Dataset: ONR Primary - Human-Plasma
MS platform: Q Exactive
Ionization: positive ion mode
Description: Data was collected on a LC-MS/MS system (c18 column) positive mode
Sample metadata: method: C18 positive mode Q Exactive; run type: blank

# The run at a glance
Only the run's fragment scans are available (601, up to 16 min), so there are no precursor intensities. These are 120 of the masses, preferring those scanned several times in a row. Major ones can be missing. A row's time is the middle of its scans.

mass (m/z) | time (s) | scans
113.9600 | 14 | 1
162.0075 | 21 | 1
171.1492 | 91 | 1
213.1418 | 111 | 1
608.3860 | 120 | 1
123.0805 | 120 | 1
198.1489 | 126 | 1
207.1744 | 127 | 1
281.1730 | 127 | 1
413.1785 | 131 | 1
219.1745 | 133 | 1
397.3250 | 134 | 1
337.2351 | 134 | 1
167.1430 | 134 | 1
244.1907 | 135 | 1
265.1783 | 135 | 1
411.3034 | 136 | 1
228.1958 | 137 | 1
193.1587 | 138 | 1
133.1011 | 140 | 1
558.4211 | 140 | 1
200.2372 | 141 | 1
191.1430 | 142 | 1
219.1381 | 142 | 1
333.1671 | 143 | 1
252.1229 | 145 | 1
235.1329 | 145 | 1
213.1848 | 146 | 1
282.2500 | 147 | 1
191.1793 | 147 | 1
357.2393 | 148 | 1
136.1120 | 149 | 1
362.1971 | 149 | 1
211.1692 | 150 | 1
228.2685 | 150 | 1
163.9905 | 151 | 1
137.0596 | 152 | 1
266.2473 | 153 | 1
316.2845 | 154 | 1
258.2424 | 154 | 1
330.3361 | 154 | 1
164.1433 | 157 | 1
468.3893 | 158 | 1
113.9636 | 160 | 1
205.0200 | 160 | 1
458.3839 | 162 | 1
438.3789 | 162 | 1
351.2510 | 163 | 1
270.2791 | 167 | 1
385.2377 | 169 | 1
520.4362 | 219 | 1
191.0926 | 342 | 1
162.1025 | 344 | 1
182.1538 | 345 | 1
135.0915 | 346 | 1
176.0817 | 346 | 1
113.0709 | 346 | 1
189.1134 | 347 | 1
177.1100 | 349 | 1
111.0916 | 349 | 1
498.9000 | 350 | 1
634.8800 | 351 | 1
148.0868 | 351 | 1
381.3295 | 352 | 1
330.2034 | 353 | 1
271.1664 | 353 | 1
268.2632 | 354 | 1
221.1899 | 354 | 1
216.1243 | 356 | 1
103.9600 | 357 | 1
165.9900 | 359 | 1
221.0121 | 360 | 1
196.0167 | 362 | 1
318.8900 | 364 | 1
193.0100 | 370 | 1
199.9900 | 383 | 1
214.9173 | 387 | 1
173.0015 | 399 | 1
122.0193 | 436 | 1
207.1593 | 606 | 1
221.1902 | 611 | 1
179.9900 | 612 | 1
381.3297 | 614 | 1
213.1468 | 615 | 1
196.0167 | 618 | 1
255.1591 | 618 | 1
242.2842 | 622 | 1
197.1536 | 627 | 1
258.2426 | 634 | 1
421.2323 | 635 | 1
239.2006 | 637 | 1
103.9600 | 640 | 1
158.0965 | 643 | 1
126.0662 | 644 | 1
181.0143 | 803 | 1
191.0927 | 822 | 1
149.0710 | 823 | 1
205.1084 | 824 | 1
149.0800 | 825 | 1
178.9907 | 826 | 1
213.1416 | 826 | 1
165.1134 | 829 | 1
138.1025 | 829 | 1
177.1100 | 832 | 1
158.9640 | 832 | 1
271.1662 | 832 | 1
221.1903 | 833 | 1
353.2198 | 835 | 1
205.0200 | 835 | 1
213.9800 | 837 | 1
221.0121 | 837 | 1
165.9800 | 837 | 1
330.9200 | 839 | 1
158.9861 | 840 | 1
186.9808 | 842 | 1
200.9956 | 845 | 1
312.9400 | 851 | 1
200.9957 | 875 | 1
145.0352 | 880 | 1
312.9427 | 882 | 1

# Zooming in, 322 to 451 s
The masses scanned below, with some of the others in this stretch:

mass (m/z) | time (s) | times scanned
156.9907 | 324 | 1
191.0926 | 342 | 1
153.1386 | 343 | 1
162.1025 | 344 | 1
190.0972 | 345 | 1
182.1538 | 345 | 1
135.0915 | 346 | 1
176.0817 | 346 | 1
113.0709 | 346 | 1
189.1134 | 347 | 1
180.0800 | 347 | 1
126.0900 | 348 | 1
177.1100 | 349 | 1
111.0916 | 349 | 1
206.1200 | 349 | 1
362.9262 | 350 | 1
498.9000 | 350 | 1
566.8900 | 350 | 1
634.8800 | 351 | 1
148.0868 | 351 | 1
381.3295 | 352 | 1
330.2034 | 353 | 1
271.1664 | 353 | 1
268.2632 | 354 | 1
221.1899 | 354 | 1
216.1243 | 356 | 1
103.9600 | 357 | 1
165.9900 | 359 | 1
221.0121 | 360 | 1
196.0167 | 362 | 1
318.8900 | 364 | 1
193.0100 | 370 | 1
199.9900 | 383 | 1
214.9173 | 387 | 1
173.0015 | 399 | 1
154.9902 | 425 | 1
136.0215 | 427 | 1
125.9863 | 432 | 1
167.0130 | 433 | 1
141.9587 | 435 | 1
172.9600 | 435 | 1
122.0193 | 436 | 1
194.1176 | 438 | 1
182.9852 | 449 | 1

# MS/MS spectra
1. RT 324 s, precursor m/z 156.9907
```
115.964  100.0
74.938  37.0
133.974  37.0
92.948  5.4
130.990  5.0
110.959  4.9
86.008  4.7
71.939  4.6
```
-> Likely inorganic or metal-containing ion.

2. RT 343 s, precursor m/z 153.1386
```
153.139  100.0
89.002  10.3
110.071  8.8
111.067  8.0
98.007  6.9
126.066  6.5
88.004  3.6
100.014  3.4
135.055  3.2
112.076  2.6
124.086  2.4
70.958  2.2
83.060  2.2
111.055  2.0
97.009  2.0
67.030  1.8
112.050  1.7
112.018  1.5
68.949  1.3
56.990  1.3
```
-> The ion is C9H17N2+. Another ion of the same compound would help confirm this.

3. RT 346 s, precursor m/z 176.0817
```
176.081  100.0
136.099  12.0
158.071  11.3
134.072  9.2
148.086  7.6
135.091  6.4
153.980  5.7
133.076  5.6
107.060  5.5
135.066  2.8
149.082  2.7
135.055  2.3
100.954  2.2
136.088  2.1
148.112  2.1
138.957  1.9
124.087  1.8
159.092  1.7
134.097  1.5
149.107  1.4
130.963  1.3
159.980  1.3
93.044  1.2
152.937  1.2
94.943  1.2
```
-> The ion is C9H10N3O+.

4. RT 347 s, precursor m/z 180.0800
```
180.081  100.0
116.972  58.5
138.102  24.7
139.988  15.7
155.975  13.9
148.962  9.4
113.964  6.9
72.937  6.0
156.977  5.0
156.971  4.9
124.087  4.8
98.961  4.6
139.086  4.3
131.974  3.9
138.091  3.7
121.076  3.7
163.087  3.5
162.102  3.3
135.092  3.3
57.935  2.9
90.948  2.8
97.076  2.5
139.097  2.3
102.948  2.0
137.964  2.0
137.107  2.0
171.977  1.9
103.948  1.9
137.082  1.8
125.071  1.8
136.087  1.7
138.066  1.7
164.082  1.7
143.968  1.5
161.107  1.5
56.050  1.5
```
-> No confident match or formula.

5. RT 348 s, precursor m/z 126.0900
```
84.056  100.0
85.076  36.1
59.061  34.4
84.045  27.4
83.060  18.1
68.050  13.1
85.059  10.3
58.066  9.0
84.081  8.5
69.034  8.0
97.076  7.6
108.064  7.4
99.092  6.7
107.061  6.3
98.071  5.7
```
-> Unknown.

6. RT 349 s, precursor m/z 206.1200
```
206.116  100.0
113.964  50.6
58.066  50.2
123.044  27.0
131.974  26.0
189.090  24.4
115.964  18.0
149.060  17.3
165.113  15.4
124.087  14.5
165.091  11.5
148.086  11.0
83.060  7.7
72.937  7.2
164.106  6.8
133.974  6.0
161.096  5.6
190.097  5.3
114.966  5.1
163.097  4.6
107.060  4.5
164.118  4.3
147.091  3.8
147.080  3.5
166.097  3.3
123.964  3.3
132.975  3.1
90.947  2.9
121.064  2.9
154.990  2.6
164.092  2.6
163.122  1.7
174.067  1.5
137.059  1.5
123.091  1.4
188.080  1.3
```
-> No annotation.

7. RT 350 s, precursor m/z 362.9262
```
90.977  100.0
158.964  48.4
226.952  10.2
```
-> Likely salt cluster ion.

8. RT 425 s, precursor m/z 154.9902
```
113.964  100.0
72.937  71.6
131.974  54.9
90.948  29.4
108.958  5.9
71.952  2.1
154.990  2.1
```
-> Likely inorganic or metal-containing ion.

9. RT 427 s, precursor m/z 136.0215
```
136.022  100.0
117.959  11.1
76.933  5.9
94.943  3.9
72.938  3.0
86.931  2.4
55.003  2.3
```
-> Likely inorganic or metal-containing ion.

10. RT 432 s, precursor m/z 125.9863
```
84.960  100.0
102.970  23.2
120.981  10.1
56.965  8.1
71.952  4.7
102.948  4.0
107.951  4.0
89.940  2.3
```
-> Likely calcium adduct ion: CaC3H4NO2+.

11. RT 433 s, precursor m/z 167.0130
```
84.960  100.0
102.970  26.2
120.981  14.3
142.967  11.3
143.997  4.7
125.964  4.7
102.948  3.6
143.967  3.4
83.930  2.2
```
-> Likely inorganic or metal-containing ion.

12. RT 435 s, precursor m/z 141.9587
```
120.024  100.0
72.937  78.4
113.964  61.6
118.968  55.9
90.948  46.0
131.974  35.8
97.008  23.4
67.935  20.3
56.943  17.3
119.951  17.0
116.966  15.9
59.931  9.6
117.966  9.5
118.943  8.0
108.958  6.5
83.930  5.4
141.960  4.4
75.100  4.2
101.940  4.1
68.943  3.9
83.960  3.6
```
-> Likely inorganic or metal-containing ion.

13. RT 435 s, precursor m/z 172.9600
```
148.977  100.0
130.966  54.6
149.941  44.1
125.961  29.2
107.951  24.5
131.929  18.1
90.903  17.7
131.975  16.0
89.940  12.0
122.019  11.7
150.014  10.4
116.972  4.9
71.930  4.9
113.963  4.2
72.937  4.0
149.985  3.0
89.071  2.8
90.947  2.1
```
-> Likely inorganic or metal-containing ion.

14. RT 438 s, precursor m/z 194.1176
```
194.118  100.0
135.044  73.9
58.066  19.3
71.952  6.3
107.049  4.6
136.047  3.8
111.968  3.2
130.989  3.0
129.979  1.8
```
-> [M]+ of C11H16NO2; a weak lead is (4-carboxyphenyl)methyl-trimethylazanium, C[N+](C)(C)Cc1ccc(C(=O)O)cc1 or something close to it.
Peak formulas, by exact mass: m/z 58.066 C3H8N+; m/z 107.049 C7H7O+ (loss of C4H9NO); m/z 135.044 C8H7O2+ (loss of C3H9N); m/z 194.118 C11H16NO2+ (precursor)
Candidates for C11H16NO2 [M]+, with the chance of each: (4-carboxyphenyl)methyl-trimethylazanium, C[N+](C)(C)Cc1ccc(C(=O)O)cc1: 35%; (3-carboxyphenyl)methyl-trimethylazanium, C[N+](C)(C)Cc1cccc(C(=O)O)c1: 6%; other: 59%

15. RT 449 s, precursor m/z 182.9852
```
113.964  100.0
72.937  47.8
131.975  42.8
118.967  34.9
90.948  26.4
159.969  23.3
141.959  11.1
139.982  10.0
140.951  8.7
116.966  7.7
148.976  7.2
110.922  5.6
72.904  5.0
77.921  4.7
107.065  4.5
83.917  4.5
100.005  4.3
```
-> Likely inorganic or metal-containing ion.

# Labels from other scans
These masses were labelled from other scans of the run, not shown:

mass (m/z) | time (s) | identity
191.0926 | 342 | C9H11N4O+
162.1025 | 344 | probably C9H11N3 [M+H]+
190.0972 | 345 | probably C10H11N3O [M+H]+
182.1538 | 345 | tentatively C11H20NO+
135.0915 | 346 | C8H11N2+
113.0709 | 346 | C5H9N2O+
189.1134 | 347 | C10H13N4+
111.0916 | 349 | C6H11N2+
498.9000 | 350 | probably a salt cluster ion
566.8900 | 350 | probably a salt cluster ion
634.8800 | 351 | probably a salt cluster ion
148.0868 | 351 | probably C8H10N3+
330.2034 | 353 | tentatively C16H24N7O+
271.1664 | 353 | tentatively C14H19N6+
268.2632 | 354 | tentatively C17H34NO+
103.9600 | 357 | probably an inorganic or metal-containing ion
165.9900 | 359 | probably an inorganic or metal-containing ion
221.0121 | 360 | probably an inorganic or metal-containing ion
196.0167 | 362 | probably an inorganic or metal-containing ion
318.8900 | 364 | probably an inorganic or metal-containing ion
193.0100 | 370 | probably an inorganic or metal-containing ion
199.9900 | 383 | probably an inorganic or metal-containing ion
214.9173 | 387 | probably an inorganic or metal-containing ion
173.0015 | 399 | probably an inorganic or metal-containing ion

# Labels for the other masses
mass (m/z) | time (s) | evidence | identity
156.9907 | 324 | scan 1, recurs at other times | probably an inorganic or metal-containing ion (perhaps background, or a peak's tail)
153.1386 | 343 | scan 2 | probably C9H17N2+
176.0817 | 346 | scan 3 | probably C9H10N3O+
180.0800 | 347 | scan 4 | unknown
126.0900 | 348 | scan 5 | unknown
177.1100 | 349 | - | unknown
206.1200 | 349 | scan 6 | unknown
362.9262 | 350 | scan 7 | probably a salt cluster ion
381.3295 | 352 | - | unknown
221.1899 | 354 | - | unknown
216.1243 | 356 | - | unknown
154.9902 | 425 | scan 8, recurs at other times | probably an inorganic or metal-containing ion (perhaps background, or a peak's tail)
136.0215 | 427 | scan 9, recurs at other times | probably an inorganic or metal-containing ion (perhaps background, or a peak's tail)
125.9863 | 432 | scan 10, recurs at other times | probably a calcium adduct ion (perhaps background, or a peak's tail)
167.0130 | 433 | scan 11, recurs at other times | probably an inorganic or metal-containing ion (perhaps background, or a peak's tail)
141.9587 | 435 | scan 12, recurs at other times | probably an inorganic or metal-containing ion (perhaps background, or a peak's tail)
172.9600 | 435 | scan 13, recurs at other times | probably an inorganic or metal-containing ion (perhaps background, or a peak's tail)
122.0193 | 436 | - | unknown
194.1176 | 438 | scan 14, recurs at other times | tentatively (4-carboxyphenyl)methyl-trimethylazanium or an isomer, C11H16NO2 [M]+, usually a lab contaminant (perhaps background, or a peak's tail)
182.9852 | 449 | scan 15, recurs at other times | probably an inorganic or metal-containing ion (perhaps background, or a peak's tail)